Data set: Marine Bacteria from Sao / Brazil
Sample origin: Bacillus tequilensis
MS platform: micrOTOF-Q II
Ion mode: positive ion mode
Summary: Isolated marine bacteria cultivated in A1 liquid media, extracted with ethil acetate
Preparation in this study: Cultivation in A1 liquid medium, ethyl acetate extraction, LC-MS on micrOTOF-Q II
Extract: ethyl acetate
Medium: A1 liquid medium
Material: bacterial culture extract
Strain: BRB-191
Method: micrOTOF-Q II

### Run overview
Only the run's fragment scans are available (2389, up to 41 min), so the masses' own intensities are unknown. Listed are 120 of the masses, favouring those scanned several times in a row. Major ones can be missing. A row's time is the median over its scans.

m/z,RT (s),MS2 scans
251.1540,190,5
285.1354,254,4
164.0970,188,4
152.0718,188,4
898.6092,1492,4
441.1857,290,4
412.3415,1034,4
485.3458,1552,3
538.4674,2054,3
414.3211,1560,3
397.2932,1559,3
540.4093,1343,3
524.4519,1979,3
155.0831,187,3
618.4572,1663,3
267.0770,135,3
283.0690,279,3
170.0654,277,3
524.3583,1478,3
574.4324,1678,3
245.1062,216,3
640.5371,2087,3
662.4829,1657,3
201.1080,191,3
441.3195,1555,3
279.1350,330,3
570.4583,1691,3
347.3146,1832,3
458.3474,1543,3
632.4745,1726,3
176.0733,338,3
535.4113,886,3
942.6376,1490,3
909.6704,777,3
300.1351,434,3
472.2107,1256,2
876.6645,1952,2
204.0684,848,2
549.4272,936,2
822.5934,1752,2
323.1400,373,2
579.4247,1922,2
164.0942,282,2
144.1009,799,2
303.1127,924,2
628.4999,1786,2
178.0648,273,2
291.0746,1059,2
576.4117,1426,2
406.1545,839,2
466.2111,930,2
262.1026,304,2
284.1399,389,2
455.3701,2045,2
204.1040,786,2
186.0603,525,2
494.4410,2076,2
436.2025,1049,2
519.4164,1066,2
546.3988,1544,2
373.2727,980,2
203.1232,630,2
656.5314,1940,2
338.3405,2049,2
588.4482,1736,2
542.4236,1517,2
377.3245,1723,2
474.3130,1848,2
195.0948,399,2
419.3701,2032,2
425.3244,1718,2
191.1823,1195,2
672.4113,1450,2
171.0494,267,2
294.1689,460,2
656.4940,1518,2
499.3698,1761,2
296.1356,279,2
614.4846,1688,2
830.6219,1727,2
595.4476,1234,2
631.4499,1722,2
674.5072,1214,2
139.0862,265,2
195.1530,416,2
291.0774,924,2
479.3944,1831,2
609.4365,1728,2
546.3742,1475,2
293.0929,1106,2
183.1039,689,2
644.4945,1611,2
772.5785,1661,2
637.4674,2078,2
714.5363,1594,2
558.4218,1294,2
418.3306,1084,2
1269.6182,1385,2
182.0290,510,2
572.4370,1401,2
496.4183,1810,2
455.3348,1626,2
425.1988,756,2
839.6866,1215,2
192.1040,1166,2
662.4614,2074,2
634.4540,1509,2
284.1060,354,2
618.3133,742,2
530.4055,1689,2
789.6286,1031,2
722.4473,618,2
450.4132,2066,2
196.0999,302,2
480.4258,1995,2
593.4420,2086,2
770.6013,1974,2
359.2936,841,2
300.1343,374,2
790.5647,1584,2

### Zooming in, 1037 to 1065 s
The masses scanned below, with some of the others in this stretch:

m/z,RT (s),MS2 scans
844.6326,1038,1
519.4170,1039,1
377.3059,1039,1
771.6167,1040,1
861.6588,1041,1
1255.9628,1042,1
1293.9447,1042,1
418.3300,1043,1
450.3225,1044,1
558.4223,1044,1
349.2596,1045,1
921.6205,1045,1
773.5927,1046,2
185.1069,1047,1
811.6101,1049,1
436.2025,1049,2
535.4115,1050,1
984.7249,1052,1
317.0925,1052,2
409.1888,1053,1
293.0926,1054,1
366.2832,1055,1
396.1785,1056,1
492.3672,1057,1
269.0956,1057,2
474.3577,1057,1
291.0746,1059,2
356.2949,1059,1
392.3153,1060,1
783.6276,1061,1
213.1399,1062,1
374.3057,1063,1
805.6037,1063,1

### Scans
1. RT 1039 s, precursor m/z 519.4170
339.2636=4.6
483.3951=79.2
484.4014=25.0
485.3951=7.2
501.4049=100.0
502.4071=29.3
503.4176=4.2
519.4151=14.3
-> Ion C31H55N2O4+, likely [M+H]+ of C31H54N2O4; structure open. Estimated probability 0.97.
Chance of each structure for C31H54N2O4 [M+H]+: CC(=O)NCCCCCNC(=O)CCC(C)C1CCC2C3CCC4CC(O)CCC4(C)C3CC(O)C12C (in silico) (16%); none of these (84%)
Peak formulas, by exact mass: m/z 519.4151 C31H55N2O4+ precursor; m/z 501.4049 C31H53N2O3+ (loss of H2O); m/z 483.3951 C31H51N2O2+ (loss of 2 H2O); m/z 339.2636 C19H35N2O3+

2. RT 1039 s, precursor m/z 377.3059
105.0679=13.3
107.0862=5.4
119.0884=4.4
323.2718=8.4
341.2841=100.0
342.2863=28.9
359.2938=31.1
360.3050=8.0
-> Ion formula C24H41O3+; adduct and structure open. Estimated probability 0.96.
Peak formulas, by exact mass: m/z 359.2938 C24H39O2+ (loss of H2O); m/z 341.2841 C24H37O+ (loss of 2 H2O); m/z 323.2718 C24H35+ (loss of 3 H2O); m/z 107.0862 C8H11+; m/z 105.0679 C8H9+

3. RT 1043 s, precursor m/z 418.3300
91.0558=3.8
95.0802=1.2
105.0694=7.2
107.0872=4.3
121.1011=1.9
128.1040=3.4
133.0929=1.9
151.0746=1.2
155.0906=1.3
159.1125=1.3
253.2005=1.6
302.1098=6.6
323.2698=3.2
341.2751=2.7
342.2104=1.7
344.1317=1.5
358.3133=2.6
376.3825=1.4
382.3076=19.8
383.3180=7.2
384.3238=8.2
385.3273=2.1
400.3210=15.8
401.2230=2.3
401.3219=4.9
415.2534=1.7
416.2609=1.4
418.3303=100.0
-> Ion formula probably C26H44NO3+. Estimated probability 0.83.
Peak formulas, by exact mass: m/z 418.3303 C26H44NO3+ precursor; m/z 400.3210 C26H42NO2+ (loss of H2O); m/z 382.3076 C26H40NO+ (loss of 2 H2O); m/z 323.2698 C24H35+; m/z 151.0746 C9H11O2+; m/z 121.1011 C9H13+; m/z 105.0694 C8H9+

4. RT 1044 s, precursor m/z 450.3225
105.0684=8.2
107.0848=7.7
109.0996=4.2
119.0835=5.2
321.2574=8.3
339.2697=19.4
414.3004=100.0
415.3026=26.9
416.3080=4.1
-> Ion formula C26H44NO5+; adduct and structure open. Estimated probability 1.00. Likely class: Steroids and steroid derivatives.
Peak formulas, by exact mass: m/z 414.3004 C26H40NO3+ (loss of 2 H2O); m/z 339.2697 C24H35O+; m/z 321.2574 C24H33+; m/z 119.0835 C9H11+; m/z 109.0996 C8H13+; m/z 107.0848 C8H11+; m/z 105.0684 C8H9+

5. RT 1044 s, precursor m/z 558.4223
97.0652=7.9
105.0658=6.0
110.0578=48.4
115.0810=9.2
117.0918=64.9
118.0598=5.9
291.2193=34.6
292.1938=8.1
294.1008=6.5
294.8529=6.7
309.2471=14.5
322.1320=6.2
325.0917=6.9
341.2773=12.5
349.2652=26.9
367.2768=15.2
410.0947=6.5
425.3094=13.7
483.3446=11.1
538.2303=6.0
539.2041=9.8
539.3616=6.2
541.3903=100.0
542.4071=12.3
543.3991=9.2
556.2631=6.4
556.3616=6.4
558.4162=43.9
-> Losses from the precursor: NH3 to 541.3903. Fragments with one fitting formula: 117.0918 C6H13O2+. Formula: undetermined. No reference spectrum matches.

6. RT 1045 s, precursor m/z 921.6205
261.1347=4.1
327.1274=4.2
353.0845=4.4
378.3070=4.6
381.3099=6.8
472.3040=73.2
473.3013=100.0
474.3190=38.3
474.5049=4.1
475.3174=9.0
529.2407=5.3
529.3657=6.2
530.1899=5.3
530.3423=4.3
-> Ion formula probably C52H86N2NaO10+. A better scan would help confirm this. Estimated probability 0.83.
Peak formulas, by exact mass: m/z 474.5049 C33H64N+

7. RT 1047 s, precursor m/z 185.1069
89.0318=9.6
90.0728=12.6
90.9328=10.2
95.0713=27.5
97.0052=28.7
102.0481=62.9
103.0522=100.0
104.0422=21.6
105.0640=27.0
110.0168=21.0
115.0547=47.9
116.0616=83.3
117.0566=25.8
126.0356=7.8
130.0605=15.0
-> Ion C12H13N2+, likely [M+H]+ of C12H12N2; structure open. Estimated probability 0.81.
Chance of each structure for C12H12N2 [M+H]+: 6-[(E)-2-phenylethenyl]-1,2-dihydropyrazine, C(=Cc1ccccc1)C1=CN=CCN1 (9%); 1-methyl-5,6-dihydroimidazo[5,1-a]isoquinoline, Cc1ncn2c1-c1ccccc1CC2 (4%); Withasomnine, c1ccc(-c2cnn3c2CCC3)cc1 (4%); 3-phenyl-4,5,6,6a-tetrahydrocyclopenta[c]pyrazole, c1ccc(C2=C3CCCC3N=N2)cc1 (3%); none of these (80%)
Peak formulas, by exact mass: m/z 115.0547 C9H7+ (loss of C3H6N2); m/z 103.0522 C8H7+ (loss of C4H6N2)

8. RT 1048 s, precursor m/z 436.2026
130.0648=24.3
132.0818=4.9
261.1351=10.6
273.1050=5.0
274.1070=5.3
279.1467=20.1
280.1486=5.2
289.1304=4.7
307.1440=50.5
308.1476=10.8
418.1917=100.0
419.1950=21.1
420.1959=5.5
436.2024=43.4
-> Ion formula probably C28H26N3O2+. Estimated probability 0.69.
Chance of each structure for C28H25N3O2 [M+H]+: Cc1cc(CO)c2cccc(Cc3cccc(NC(=O)Cc4c[nH]c5ccccc45)c3)c2n1 (16%); none of these (84%)
Peak formulas, by exact mass: m/z 436.2024 C28H26N3O2+ precursor; m/z 418.1917 C28H24N3O+ (loss of H2O); m/z 289.1304 C19H17N2O+; m/z 279.1467 C18H19N2O+; m/z 261.1351 C18H17N2+; m/z 132.0818 C9H10N+; m/z 130.0648 C9H8N+

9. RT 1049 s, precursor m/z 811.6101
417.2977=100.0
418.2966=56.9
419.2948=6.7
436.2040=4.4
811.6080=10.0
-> Ion C48H84NaO8+, likely [2M+Na]+ of C24H42O4; structure open. Another ion of the same compound would help confirm this. Estimated probability 0.89.

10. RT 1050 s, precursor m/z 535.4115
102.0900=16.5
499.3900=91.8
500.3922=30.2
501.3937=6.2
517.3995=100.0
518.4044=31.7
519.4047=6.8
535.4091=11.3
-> Ion C31H55N2O5+, likely [M+H]+ of C31H54N2O5; structure open. Estimated probability 0.93. Likely class: Steroids and steroid derivatives.
Chance of each structure for C31H54N2O5 [M+H]+: CC(=O)N(O)CCCCCNC(=O)CCC(C)C1CCC2C3C(O)CC4CC(O)CCC4(C)C3CCC12C (in silico) (6%); CC(=O)N(O)CCCCCNC(=O)CCC(C)C1CCC2C3CCC4CC(O)CCC4(C)C3CC(O)C12C (in silico) (5%); none of these (89%)
Peak formulas, by exact mass: m/z 535.4091 C31H55N2O5+ precursor; m/z 517.3995 C31H53N2O4+ (loss of H2O); m/z 499.3900 C31H51N2O3+ (loss of 2 H2O); m/z 102.0900 C5H12NO+

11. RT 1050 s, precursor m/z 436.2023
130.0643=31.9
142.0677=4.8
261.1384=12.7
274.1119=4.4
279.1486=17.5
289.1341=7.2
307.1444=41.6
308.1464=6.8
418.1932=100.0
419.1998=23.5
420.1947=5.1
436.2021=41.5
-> Ion formula probably C28H26N3O2+. Estimated probability 0.69.
Chance of each structure for C28H25N3O2 [M+H]+: Cc1cc(CO)c2cccc(Cc3cccc(NC(=O)Cc4c[nH]c5ccccc45)c3)c2n1 (16%); none of these (84%)
Peak formulas, by exact mass: m/z 436.2021 C28H26N3O2+ precursor; m/z 418.1932 C28H24N3O+ (loss of H2O); m/z 289.1341 C19H17N2O+; m/z 279.1486 C18H19N2O+; m/z 261.1384 C18H17N2+; m/z 130.0643 C9H8N+

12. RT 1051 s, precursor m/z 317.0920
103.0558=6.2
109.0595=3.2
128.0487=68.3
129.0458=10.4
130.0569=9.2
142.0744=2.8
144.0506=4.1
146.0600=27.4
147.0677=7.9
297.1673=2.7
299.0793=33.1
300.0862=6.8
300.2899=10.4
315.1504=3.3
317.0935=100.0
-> Losses from the precursor: H2O to 299.0793. Formula candidates: C11H17N4O5S+ 0.11. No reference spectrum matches.

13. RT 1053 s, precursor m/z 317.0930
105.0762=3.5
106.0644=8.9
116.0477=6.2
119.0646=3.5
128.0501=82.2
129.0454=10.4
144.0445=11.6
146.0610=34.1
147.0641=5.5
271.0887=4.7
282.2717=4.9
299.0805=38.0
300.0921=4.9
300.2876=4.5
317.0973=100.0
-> Losses from the precursor: H2O to 299.0805. Formula candidates: C16H14FN2O4+ 0.74. If right, neutral C16H13FN2O4, [M+H]+. Assuming C16H14FN2O4+: assigned ions: 299.0805 C16H12FN2O3+, 271.0887 C15H12FN2O2+, 116.0477 C8H6N+. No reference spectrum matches.

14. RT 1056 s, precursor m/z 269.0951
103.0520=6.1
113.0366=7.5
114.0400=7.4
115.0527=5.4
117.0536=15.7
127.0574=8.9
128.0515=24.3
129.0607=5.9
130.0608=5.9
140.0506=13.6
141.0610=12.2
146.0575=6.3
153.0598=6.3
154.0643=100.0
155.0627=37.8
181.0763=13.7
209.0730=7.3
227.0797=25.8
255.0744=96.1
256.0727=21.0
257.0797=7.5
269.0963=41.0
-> Losses from the precursor: C5H7NO3 to 140.0506. Fragments with one fitting formula: 117.0536 C5H9O3+. Formula: undetermined. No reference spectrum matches.

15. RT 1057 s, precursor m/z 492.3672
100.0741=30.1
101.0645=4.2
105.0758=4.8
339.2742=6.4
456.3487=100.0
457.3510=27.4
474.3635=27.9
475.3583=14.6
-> Ion C29H50NO5+, likely [M+H]+ of C29H49NO5; structure open. Estimated probability 0.84. Likely class: Steroids and steroid derivatives.
Chance of each structure for C29H49NO5 [M+H]+: CC(CCC(=O)NCCCCC(=O)O)C1CCC2C3CC(O)C4CC(O)CCC4(C)C3CCC12C (in silico) (6%); Val-UDCA, CC(C)C(NC(=O)CCC(C)C1CCC2C3C(O)CC4CC(O)CCC4(C)C3CCC12C)C(=O)O (4%); none of these (90%)
Peak formulas, by exact mass: m/z 456.3487 C29H46NO3+ (loss of 2 H2O); m/z 100.0741 C5H10NO+

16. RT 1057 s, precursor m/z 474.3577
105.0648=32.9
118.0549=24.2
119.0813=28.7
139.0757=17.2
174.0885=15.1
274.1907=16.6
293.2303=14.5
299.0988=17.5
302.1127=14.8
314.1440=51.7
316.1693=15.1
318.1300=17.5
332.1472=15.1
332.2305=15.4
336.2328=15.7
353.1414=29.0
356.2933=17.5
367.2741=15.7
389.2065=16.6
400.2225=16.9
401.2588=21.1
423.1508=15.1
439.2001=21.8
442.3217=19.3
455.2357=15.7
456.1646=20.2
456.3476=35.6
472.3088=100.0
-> Ion formula C29H48NO4+; adduct and structure open. Another ion of the same compound would help confirm this. Some main peaks are unassigned, so the spectrum may be mixed.

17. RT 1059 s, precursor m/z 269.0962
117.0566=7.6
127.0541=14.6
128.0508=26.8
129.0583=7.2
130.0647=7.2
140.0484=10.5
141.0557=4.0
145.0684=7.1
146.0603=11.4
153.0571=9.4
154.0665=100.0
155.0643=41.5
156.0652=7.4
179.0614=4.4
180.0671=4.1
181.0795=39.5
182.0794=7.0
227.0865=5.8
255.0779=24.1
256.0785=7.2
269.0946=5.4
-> Fragments with one fitting formula: 127.0541 C10H7+. Formula candidates: C12H17N2O3S+ 0.50. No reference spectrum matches.

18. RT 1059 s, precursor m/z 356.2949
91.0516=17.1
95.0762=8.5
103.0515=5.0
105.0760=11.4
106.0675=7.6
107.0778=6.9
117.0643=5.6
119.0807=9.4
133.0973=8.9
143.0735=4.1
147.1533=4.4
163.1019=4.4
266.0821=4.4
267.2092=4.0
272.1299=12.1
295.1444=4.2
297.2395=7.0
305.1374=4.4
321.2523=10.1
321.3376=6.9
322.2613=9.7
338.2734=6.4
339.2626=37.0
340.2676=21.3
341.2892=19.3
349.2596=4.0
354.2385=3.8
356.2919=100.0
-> Ion formula probably C24H38NO+. Another ion of the same compound would help confirm this. Some main peaks are unassigned, so the spectrum may be mixed.

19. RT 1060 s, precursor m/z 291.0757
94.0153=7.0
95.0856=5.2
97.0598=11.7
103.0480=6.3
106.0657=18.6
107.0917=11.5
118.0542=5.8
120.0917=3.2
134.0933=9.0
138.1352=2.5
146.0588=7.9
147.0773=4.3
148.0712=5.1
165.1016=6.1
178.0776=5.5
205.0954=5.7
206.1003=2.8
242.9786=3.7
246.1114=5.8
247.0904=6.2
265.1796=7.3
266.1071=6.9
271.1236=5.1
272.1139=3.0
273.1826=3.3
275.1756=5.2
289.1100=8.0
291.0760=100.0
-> Fragments with one fitting formula: 103.0480 C3H7N2O2+, 95.0856 C7H11+. Formula: undetermined. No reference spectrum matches.

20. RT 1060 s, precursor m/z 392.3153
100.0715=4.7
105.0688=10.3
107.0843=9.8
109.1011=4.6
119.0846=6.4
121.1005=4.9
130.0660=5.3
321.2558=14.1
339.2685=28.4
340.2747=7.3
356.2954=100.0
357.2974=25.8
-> Ion formula C24H42NO3+; adduct and structure open. Estimated probability 1.00. Likely class: Steroids and steroid derivatives.
Peak formulas, by exact mass: m/z 356.2954 C24H38NO+ (loss of 2 H2O); m/z 339.2685 C24H35O+ (loss of 2 H2O + NH3); m/z 321.2558 C24H33+; m/z 130.0660 C9H8N+; m/z 121.1005 C9H13+; m/z 119.0846 C9H11+; m/z 109.1011 C8H13+; m/z 107.0843 C8H11+; m/z 105.0688 C8H9+

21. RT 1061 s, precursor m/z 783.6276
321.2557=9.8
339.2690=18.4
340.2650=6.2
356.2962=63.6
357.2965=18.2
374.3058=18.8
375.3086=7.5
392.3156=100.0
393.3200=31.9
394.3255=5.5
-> Ion formula probably C48H83N2O6+. Estimated probability 0.64.
Peak formulas, by exact mass: m/z 392.3156 C24H42NO3+; m/z 374.3058 C24H40NO2+; m/z 356.2962 C24H38NO+; m/z 340.2650 C23H34NO+; m/z 339.2690 C24H35O+; m/z 321.2557 C24H33+

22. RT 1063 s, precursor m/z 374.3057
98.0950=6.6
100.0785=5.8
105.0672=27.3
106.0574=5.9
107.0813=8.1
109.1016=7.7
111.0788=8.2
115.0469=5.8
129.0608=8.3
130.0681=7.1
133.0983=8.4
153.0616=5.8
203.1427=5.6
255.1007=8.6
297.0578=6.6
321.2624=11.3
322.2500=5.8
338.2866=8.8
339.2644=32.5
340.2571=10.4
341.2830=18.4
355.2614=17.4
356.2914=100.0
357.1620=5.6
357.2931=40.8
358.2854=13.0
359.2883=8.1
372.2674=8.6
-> Ion formula probably C24H40NO2+. Estimated probability 0.83.
Chance of each structure: CC(CCC(N)=O)C1CCC2C3CC=C4CC(O)CCC4(C)C3CCC12C as [M+H]+ (29%); CC(CCC(N)=O)C1CCC2C3CCC4CC(O)CCC4(C)C3CC(O)C12C as [M+H-H2O]+ (17%); CC(CCC(=O)O)C1CCC2C3CCC4CC(N)CCC4(C)C3CC(O)C12C as [M+H-H2O]+ (9%); none of these (45%)
Peak formulas, by exact mass: m/z 356.2914 C24H38NO+ (loss of H2O); m/z 339.2644 C24H35O+ (loss of H2O + NH3); m/z 322.2500 C23H32N+; m/z 203.1427 C14H19O+; m/z 111.0788 C7H11O+; m/z 109.1016 C8H13+; m/z 98.0950 C6H12N+

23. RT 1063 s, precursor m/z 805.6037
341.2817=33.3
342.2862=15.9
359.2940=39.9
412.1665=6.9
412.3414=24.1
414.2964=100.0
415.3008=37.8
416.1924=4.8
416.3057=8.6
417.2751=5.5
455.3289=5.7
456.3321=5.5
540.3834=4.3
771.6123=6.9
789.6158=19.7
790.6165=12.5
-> Ion C48H82N2NaO6+, likely [2M+Na]+ of C24H41NO3; structure open. Another ion of the same compound would help confirm this. Estimated probability 0.88.

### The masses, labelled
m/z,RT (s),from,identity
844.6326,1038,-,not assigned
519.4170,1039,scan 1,probably C31H54N2O4 [M+H]+
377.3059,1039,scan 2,C24H41O3+
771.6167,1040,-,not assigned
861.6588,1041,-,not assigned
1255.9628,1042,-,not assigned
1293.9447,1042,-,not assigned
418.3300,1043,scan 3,tentatively C26H44NO3+
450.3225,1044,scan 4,C26H44NO5+
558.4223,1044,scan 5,not assigned
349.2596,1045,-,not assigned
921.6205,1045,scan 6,tentatively C52H86N2NaO10+
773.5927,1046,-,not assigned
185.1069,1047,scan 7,probably C12H12N2 [M+H]+
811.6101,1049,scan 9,probably C24H42O4 [2M+Na]+
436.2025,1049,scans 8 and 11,tentatively C28H26N3O2+
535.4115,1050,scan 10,probably C31H54N2O5 [M+H]+
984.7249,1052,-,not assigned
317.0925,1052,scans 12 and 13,not assigned
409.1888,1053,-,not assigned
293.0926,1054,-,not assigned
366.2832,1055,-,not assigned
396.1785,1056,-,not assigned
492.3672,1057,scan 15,probably C29H49NO5 [M+H]+
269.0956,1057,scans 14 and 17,not assigned
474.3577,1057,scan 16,probably C29H48NO4+ (the spectrum may be mixed)
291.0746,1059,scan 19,not assigned
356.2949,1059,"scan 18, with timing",probably [M+H-2H2O]+ of the molecule that gives 805.6037 (C24H41NO3)
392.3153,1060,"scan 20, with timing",probably [M+H]+ of the molecule that gives 805.6037 (C24H41NO3)
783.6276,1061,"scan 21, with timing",probably [2M+H]+ of the molecule that gives 805.6037 (C24H41NO3)
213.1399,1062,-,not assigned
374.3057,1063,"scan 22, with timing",probably [M+H-H2O]+ of the molecule that gives 805.6037 (C24H41NO3)
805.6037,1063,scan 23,probably C24H41NO3 [2M+Na]+

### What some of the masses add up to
- At 1063 s, 5 masses probably come from one molecule, C24H41NO3: 805.6037 [2M+Na]+, 392.3153 [M+H]+, 374.3057 [M+H-H2O]+, 356.2949 [M+H-2H2O]+ and 783.6276 [2M+H]+.